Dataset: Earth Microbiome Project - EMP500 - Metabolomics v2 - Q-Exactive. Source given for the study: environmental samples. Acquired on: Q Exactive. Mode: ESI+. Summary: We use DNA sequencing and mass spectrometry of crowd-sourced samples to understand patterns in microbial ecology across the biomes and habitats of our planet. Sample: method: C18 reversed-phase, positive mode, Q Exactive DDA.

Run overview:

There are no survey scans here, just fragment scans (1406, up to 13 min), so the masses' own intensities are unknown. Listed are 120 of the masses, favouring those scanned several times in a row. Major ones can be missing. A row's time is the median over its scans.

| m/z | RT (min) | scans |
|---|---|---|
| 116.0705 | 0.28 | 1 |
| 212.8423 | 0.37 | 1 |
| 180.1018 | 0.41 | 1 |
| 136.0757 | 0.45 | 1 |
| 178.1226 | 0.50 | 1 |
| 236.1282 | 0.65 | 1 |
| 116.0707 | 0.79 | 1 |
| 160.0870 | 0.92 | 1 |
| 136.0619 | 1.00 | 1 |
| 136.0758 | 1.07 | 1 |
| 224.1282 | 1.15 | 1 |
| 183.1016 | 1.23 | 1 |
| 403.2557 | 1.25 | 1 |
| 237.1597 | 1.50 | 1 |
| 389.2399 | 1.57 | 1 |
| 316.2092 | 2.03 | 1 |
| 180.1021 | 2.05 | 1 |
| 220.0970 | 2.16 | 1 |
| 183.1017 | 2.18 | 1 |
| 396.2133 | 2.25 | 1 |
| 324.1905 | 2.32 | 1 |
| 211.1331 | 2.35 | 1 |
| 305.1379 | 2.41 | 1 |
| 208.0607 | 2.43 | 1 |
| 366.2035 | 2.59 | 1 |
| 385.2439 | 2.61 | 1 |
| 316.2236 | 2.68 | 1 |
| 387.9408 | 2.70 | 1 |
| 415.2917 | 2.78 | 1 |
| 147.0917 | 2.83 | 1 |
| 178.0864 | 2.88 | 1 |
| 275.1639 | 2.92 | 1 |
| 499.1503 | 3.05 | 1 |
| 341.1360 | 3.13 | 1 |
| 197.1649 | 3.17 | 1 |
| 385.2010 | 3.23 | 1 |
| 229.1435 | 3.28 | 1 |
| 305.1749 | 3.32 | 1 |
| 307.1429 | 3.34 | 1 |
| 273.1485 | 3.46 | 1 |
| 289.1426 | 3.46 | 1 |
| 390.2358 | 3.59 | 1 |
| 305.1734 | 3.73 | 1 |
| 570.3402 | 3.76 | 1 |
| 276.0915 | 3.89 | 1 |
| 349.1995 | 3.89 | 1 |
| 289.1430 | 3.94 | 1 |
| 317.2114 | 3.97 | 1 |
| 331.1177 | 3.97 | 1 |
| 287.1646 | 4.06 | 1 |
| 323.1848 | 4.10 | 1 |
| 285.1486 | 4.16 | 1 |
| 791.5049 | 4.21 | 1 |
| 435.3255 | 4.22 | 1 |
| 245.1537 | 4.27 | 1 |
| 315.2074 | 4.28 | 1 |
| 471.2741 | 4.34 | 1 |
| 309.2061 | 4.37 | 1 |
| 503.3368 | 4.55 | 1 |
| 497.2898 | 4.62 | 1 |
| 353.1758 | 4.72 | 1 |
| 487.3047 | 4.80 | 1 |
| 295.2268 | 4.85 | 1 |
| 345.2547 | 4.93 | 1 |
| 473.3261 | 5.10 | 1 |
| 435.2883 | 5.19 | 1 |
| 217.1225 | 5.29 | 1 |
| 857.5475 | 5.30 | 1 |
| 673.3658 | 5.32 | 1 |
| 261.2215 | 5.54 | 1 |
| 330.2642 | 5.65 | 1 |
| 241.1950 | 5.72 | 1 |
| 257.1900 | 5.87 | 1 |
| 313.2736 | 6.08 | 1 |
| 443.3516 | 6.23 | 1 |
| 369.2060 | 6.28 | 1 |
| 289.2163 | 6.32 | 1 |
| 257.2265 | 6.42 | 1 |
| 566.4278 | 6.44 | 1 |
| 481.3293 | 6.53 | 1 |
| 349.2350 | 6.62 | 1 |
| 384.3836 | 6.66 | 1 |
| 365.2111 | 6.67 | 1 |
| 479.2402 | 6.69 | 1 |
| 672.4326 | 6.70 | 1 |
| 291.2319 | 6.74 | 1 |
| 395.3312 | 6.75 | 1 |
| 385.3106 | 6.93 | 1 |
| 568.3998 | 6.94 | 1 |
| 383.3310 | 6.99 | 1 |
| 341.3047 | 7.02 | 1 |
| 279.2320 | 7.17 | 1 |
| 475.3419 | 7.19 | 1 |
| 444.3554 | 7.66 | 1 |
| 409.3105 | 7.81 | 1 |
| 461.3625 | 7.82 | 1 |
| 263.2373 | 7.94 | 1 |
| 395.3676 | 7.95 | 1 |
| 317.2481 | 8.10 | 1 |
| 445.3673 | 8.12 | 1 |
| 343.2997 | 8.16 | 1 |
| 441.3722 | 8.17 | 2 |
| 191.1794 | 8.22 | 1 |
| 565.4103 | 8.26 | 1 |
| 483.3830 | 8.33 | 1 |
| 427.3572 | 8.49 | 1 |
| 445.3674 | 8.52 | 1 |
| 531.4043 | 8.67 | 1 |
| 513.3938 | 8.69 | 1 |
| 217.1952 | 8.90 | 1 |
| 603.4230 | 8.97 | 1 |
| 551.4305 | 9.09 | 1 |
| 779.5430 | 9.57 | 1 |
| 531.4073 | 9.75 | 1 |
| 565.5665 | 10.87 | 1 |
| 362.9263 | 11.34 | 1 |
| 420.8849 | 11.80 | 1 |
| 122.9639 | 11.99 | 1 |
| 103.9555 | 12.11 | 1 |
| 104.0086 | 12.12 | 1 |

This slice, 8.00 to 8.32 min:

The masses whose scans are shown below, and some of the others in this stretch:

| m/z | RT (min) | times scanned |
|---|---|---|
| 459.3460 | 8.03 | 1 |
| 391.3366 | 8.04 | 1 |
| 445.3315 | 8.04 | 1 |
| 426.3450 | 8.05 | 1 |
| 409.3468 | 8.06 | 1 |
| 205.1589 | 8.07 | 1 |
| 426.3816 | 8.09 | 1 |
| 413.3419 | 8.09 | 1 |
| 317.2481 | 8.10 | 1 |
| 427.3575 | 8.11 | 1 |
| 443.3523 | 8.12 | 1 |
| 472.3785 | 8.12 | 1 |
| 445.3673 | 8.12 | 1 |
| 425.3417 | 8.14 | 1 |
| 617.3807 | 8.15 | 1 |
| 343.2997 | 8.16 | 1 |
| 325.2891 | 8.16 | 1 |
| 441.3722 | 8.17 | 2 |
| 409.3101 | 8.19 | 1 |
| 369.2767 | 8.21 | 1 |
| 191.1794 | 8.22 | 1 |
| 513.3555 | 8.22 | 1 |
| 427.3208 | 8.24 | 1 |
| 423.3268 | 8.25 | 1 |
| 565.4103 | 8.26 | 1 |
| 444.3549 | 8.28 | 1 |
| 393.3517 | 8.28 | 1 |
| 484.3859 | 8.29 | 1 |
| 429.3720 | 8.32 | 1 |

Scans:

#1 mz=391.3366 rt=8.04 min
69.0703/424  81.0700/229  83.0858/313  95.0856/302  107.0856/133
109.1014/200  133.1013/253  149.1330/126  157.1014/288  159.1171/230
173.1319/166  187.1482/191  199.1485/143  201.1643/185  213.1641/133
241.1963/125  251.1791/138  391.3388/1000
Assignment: Candidate ion formulas, none certain: C29H43+ 0.65. Under C29H43+: assigned product ions: 251.1791 C19H23+, 213.1641 C16H21+, 201.1643 C15H21+, 199.1485 C15H19+, 187.1482 C14H19+, 157.1014 C12H13+, 149.1330 C11H17+, 109.1014 C8H13+, 107.0856 C8H11+, 95.0856 C7H11+, 83.0858 C6H11+, 81.0700 C6H9+, 69.0703 C5H9+. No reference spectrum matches.

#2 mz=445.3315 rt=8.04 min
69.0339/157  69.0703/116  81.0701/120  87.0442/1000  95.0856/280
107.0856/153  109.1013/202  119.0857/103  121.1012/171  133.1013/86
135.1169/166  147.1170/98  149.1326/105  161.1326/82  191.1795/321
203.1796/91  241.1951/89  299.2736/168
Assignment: The ion is C28H45O4+. A better scan would help confirm this. Estimated probability 0.90.
Peaks:
  299.2736 = C22H35+
  241.1951 = C18H25+
  203.1796 = C15H23+
  191.1795 = C14H23+
  149.1326 = C11H17+
  119.0857 = C9H11+
  109.1013 = C8H13+
  107.0856 = C8H11+
  95.0856 = C7H11+
  87.0442 = C4H7O2+
  81.0701 = C6H9+
  69.0703 = C5H9+
  69.0339 = C4H5O+

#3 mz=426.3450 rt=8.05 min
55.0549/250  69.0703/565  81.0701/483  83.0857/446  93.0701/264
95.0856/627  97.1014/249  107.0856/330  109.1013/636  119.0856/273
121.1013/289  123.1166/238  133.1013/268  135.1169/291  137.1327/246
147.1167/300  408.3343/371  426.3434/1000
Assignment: The ion is C29H45O2+. The selected precursor is its M+1 isotope peak. Estimated probability 0.92.

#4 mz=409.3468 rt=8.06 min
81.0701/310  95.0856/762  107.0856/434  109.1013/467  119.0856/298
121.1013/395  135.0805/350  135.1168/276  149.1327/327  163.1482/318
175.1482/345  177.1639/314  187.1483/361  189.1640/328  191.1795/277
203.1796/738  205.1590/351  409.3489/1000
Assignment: The ion is C29H45O+. Estimated probability 0.99.
Peaks:
  409.3489 = precursor
  205.1590 = C14H21O+
  203.1796 = C15H23+
  191.1795 = C14H23+
  189.1640 = C14H21+
  187.1483 = C14H19+
  177.1639 = C13H21+
  175.1482 = C13H19+
  163.1482 = C12H19+
  149.1327 = C11H17+
  135.0805 = C9H11O+
  119.0856 = C9H11+
  109.1013 = C8H13+
  107.0856 = C8H11+
  95.0856 = C7H11+
  81.0701 = C6H9+

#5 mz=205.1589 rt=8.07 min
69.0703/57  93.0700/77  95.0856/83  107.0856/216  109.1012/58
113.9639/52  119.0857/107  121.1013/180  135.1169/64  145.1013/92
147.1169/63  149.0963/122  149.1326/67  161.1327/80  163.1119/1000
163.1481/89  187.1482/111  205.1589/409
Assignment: The ion is C14H21O+. Estimated probability 1.00.
Peaks:
  205.1589 = precursor
  187.1482 = C14H19+ loss of H2O
  163.1481 = C12H19+ loss of C2H2O
  163.1119 = C11H15O+ loss of C3H6
  149.1326 = C11H17+ loss of C3H4O
  149.0963 = C10H13O+ loss of C4H8
  119.0857 = C9H11+ loss of C5H10O
  109.1012 = C8H13+ loss of C6H8O
  107.0856 = C8H11+ loss of C6H10O
  95.0856 = C7H11+
  93.0700 = C7H9+
  69.0703 = C5H9+

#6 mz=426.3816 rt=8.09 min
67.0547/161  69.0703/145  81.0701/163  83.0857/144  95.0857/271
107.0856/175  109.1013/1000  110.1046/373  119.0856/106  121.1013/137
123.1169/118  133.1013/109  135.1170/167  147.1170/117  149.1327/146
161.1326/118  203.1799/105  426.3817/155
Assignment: Best ion formula, uncertain: C30H49O+. The selected precursor is its M+1 isotope peak. Estimated probability 0.68.

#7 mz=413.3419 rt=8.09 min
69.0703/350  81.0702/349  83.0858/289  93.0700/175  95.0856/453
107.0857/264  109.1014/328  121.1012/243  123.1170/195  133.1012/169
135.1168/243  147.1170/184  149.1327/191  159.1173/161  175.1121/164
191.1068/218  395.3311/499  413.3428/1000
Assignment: Level 3: related to the [M+H]+ ion of Ergosterol peroxide, CC(C)C(C)C=CC(C)C1CCC2C1(C)CCC1C23C=CC2(CC(O)CCC12C)OO3, with -O (-15.9949 Da). That gives C28H44O2 ([M+H]+). Most simply one oxygen fewer (a deoxy form), position undetermined. The link is tentative.
Peaks:
  413.3428 = precursor
  395.3311 = C28H43O+ loss of H2O
  191.1068 = C12H15O2+
  175.1121 = C12H15O+
  149.1327 = C11H17+
  109.1014 = C8H13+
  107.0857 = C8H11+
  95.0856 = C7H11+
  93.0700 = C7H9+
  83.0858 = C6H11+
  81.0702 = C6H9+
  69.0703 = C5H9+

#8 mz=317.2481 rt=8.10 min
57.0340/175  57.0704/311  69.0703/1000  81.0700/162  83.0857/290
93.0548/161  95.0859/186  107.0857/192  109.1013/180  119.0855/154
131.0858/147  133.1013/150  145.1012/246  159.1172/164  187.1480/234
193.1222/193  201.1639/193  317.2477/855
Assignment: Ion C21H33O2+, likely [M+H]+ of C21H32O2; structure open. Estimated probability 0.80.
Peaks:
  317.2477 = precursor
  201.1639 = C15H21+
  193.1222 = C12H17O2+
  187.1480 = C14H19+
  131.0858 = C10H11+
  119.0855 = C9H11+
  109.1013 = C8H13+
  107.0857 = C8H11+
  95.0859 = C7H11+
  83.0857 = C6H11+
  81.0700 = C6H9+
  69.0703 = C5H9+
  57.0704 = C4H9+
  57.0340 = C3H5O+

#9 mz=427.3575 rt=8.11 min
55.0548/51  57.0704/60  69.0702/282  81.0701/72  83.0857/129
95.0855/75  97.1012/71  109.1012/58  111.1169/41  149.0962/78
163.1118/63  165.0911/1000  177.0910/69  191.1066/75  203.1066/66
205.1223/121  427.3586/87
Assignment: The ion is C29H47O2+. Estimated probability 0.99.
Peaks:
  427.3586 = precursor
  205.1223 = C13H17O2+
  203.1066 = C13H15O2+
  191.1066 = C12H15O2+
  177.0910 = C11H13O2+
  165.0911 = C10H13O2+
  163.1118 = C11H15O+
  149.0962 = C10H13O+
  111.1169 = C8H15+
  109.1012 = C8H13+
  97.1012 = C7H13+
  95.0855 = C7H11+
  83.0857 = C6H11+
  81.0701 = C6H9+
  69.0702 = C5H9+
  57.0704 = C4H9+
  55.0548 = C4H7+

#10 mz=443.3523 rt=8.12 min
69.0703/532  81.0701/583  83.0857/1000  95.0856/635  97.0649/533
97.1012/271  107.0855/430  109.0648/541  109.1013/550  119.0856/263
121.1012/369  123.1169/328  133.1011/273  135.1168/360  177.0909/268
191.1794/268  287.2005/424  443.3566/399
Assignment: Level 3: related to the [M+H-H2O]+ ion of 24(S)-hydroxycholesterol, CC(C)C(O)CCC(C)C1CCC2C3CC=C4CC(O)CCC4(C)C3CCC12C, with +C2H2O2 (+58.0055 Da). Ion formula C29H47O3+. The formula is firmer than the structure.
Peaks:
  443.3566 = precursor
  287.2005 = C19H27O2+
  191.1794 = C14H23+
  177.0909 = C11H13O2+
  119.0856 = C9H11+
  109.1013 = C8H13+
  107.0855 = C8H11+
  97.1012 = C7H13+
  95.0856 = C7H11+
  83.0857 = C6H11+
  81.0701 = C6H9+
  69.0703 = C5H9+

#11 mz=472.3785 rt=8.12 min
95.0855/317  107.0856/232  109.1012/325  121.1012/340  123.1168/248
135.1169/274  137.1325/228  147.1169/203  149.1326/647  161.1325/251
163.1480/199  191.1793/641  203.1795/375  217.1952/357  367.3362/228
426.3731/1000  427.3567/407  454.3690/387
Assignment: The ion is C30H50NO3+. Estimated probability 1.00.
Peaks:
  454.3690 = C30H48NO2+ loss of H2O
  427.3567 = C29H47O2+ loss of CH3NO
  426.3731 = C29H48NO+ loss of CH2O2
  367.3362 = C27H43+
  217.1952 = C16H25+
  203.1795 = C15H23+
  191.1793 = C14H23+
  163.1480 = C12H19+
  149.1326 = C11H17+
  137.1325 = C10H17+
  109.1012 = C8H13+
  107.0856 = C8H11+
  95.0855 = C7H11+

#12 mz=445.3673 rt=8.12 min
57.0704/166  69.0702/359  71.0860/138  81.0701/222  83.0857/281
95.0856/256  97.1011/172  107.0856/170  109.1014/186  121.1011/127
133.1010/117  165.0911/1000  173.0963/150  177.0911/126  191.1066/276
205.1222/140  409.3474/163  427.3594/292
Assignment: The ion is C29H49O3+. Estimated probability 1.00.
Peaks:
  409.3474 = C29H45O+ loss of 2 H2O
  205.1222 = C13H17O2+
  191.1066 = C12H15O2+
  177.0911 = C11H13O2+
  173.0963 = C12H13O+
  165.0911 = C10H13O2+
  109.1014 = C8H13+
  107.0856 = C8H11+
  97.1011 = C7H13+
  95.0856 = C7H11+
  83.0857 = C6H11+
  81.0701 = C6H9+
  71.0860 = C5H11+
  69.0702 = C5H9+
  57.0704 = C4H9+

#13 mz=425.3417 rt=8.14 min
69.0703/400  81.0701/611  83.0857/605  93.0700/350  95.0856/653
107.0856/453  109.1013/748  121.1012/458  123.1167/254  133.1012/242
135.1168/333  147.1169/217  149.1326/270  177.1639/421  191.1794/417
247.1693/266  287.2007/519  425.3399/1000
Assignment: The ion is C29H45O2+. Estimated probability 1.00.
Peaks:
  425.3399 = precursor
  287.2007 = C19H27O2+
  247.1693 = C16H23O2+
  191.1794 = C14H23+
  177.1639 = C13H21+
  149.1326 = C11H17+
  109.1013 = C8H13+
  107.0856 = C8H11+
  95.0856 = C7H11+
  93.0700 = C7H9+
  83.0857 = C6H11+
  81.0701 = C6H9+
  69.0703 = C5H9+

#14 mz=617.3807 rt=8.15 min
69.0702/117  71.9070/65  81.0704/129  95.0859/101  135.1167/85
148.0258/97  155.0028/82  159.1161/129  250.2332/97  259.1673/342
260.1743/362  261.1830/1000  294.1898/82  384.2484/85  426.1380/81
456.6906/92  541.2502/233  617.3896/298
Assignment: Low-mass fragments fit 95.0859 C7H11+, 81.0704 C6H9+, 69.0702 C5H9+. No confident formula. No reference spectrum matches.

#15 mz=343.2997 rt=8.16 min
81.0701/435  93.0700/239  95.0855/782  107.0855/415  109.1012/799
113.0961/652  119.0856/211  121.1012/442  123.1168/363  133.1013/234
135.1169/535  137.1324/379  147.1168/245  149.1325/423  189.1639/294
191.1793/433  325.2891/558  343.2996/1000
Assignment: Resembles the [M+H-H2O]+ spectrum of 24(S)-hydroxycholesterol (CC(C)C(O)CCC(C)C1CCC2C3CC=C4CC(O)CCC4(C)C3CCC12C, m/z 385.3465); the precursor differs by -C3H6. That gives C24H39O+. The formula is firmer than the structure.
Peaks:
  343.2996 = precursor
  325.2891 = C24H37+ loss of H2O
  191.1793 = C14H23+
  189.1639 = C14H21+
  149.1325 = C11H17+
  137.1324 = C10H17+
  119.0856 = C9H11+
  109.1012 = C8H13+
  107.0855 = C8H11+
  95.0855 = C7H11+
  93.0700 = C7H9+
  81.0701 = C6H9+

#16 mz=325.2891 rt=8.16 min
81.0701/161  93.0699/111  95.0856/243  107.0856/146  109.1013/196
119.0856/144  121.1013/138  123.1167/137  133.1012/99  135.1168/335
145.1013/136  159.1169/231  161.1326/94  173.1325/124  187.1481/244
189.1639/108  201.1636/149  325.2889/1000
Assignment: The ion is C24H37+. Estimated probability 0.94.
Peaks:
  325.2889 = precursor
  201.1636 = C15H21+
  189.1639 = C14H21+
  187.1481 = C14H19+
  119.0856 = C9H11+
  109.1013 = C8H13+
  107.0856 = C8H11+
  95.0856 = C7H11+
  93.0699 = C7H9+
  81.0701 = C6H9+

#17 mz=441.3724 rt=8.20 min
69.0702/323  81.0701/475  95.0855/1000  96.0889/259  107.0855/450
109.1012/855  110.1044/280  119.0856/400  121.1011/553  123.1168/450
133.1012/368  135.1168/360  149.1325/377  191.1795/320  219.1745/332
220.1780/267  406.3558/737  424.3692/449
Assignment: Ion C30H49O2+, likely [M+H]+ of C30H48O2; structure open. Estimated probability 0.77. Class: Prenol lipids.
Peaks:
  424.3692 = C30H48O+•
  219.1745 = C15H23O+
  191.1795 = C14H23+
  149.1325 = C11H17+
  119.0856 = C9H11+
  109.1012 = C8H13+
  107.0855 = C8H11+
  95.0855 = C7H11+
  81.0701 = C6H9+
  69.0702 = C5H9+
Candidates for C30H48O2 [M+H]+, with the chance of each:
  allobetulone, CC1(C)CCC23CCC4(C)C(CCC5C6(C)CCC(=O)C(C)(C)C6CCC54C)C2C1OC3: 0.08
  Canophyllal, CC1C(=O)CCC2C1(C)CCC1C2(C)CCC2(C)C3CC(C)(C)CCC3(C=O)CCC12C: 0.06
  other: 0.86

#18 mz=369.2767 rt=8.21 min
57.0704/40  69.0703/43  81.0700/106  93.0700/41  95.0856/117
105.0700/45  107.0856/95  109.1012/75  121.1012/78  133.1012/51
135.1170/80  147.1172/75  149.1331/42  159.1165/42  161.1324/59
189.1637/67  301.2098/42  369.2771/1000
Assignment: The ion is C23H38NaO2+. Another ion of the same compound would help confirm this. Estimated probability 0.95.
Peaks:
  369.2771 = precursor
  189.1637 = C14H21+
  149.1331 = C11H17+
  109.1012 = C8H13+
  107.0856 = C8H11+
  105.0700 = C8H9+
  95.0856 = C7H11+
  93.0700 = C7H9+
  81.0700 = C6H9+
  69.0703 = C5H9+
  57.0704 = C4H9+

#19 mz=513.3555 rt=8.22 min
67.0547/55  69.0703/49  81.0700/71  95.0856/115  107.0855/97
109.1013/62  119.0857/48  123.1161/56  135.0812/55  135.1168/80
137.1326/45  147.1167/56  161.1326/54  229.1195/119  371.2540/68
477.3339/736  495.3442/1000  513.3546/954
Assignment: Ion C30H50NaO5+, likely [M+Na]+ of C30H50O5; structure open. Estimated probability 0.88.
Peaks:
  513.3546 = precursor
  495.3442 = C30H48NaO4+ loss of H2O
  229.1195 = C13H18NaO2+
  137.1326 = C10H17+
  135.0812 = C9H11O+
  119.0857 = C9H11+
  109.1013 = C8H13+
  107.0855 = C8H11+
  95.0856 = C7H11+
  81.0700 = C6H9+
  69.0703 = C5H9+
  67.0547 = C5H7+

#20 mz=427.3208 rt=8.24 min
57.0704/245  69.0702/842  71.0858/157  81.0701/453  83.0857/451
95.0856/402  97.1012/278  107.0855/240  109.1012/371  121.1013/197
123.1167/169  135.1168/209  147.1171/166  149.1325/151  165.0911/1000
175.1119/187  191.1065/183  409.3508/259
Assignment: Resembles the [M+H]+ spectrum of Ergosterol peroxide (CC(C)C(C)C=CC(C)C1CCC2C1(C)CCC1C23C=CC2(CC(O)CCC12C)OO3, m/z 429.3363); the precursor differs by -H2. Ion C28H43O3+, neutral C28H42O3. Treat the relationship as a lead only.
Peaks:
  191.1065 = C12H15O2+
  175.1119 = C12H15O+
  149.1325 = C11H17+
  109.1012 = C8H13+
  107.0855 = C8H11+
  97.1012 = C7H13+
  95.0856 = C7H11+
  83.0857 = C6H11+
  81.0701 = C6H9+
  69.0702 = C5H9+
  57.0704 = C4H9+

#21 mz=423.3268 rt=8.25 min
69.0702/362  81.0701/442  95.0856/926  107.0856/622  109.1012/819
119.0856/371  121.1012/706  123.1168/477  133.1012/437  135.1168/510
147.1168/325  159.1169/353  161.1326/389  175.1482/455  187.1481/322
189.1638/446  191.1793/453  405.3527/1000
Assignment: The ion is C29H43O2+. Estimated probability 1.00.
Peaks:
  191.1793 = C14H23+
  189.1638 = C14H21+
  187.1481 = C14H19+
  175.1482 = C13H19+
  119.0856 = C9H11+
  109.1012 = C8H13+
  107.0856 = C8H11+
  95.0856 = C7H11+
  81.0701 = C6H9+
  69.0702 = C5H9+

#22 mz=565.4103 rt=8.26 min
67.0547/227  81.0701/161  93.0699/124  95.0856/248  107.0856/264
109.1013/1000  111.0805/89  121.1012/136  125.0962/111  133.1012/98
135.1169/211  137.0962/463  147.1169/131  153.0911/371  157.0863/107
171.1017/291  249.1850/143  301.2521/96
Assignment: Best ion formula, uncertain: C33H57O7+. Estimated probability 0.80.
Peaks:
  301.2521 = C21H33O+
  249.1850 = C16H25O2+
  171.1017 = C9H15O3+
  157.0863 = C8H13O3+
  153.0911 = C9H13O2+
  137.0962 = C9H13O+
  125.0962 = C8H13O+
  111.0805 = C7H11O+
  109.1013 = C8H13+
  107.0856 = C8H11+
  95.0856 = C7H11+
  93.0699 = C7H9+
  81.0701 = C6H9+
  67.0547 = C5H7+

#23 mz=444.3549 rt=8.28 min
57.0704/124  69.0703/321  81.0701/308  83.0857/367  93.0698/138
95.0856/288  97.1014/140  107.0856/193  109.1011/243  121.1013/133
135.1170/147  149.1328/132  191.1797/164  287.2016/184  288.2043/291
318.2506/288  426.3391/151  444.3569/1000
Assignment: Best ion formula, uncertain: C29H47O3+. The selected precursor is its M+1 isotope peak. Estimated probability 0.72.

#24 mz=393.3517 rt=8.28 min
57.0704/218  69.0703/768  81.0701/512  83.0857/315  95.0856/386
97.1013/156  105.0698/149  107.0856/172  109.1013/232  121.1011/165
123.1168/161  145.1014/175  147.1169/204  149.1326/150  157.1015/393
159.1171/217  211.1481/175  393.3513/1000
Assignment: Best ion formula, uncertain: C29H45+. Estimated probability 0.77.
Peaks:
  393.3513 = precursor
  211.1481 = C16H19+
  157.1015 = C12H13+
  149.1326 = C11H17+
  109.1013 = C8H13+
  107.0856 = C8H11+
  105.0698 = C8H9+
  97.1013 = C7H13+
  95.0856 = C7H11+
  83.0857 = C6H11+
  81.0701 = C6H9+
  69.0703 = C5H9+
  57.0704 = C4H9+

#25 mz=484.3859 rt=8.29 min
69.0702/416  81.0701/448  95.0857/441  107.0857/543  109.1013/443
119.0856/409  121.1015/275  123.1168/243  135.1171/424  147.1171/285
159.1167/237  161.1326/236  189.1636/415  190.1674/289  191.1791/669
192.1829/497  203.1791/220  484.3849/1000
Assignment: Ion C32H51O3+, likely [M+H]+ of C32H50O3; structure open. Estimated probability 0.85. Class: Prenol lipids. The selected precursor is its M+1 isotope peak.

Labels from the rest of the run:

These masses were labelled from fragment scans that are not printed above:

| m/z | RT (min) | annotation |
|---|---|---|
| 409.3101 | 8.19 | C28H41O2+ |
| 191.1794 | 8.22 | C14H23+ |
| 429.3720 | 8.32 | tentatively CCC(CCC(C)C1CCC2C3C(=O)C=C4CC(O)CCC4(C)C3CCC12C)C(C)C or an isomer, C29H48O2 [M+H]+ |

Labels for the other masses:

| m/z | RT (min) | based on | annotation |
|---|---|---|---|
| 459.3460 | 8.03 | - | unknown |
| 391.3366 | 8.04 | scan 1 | unknown |
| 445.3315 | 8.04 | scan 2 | probably C28H45O4+ |
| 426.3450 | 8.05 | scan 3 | perhaps an isotope peak of C29H45O2+ |
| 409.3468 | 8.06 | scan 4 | C29H45O+ |
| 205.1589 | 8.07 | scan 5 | C14H21O+ |
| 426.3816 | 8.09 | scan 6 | perhaps an isotope peak of C30H49O+ |
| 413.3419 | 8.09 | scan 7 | probably C28H44O2 [M+H]+ |
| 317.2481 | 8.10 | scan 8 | probably C21H32O2 [M+H]+ |
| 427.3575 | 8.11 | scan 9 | C29H47O2+ |
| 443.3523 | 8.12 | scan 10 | C29H47O3+ |
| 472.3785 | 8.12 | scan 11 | C30H50NO3+ |
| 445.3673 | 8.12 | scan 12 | C29H49O3+ |
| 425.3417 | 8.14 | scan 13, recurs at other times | C29H45O2+ (perhaps background, or a peak's tail) |
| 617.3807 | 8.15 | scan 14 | unknown |
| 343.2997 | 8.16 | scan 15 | C24H39O+ |
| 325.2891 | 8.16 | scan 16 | C24H37+ |
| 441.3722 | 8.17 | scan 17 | probably C30H48O2 [M+H]+ |
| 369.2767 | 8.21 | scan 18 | probably C23H38NaO2+ |
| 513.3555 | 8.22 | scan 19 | probably C30H50O5 [M+Na]+ |
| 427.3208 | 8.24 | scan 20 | probably C28H42O3 [M+H]+ |
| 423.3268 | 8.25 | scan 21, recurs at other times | C29H43O2+ (perhaps background, or a peak's tail) |
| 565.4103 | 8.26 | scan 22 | tentatively C33H57O7+ |
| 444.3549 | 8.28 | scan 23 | perhaps an isotope peak of C29H47O3+ |
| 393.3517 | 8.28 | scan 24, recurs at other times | tentatively C29H45+ (perhaps background, or a peak's tail) |
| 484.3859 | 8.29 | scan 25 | perhaps an isotope peak of C32H51O3+ |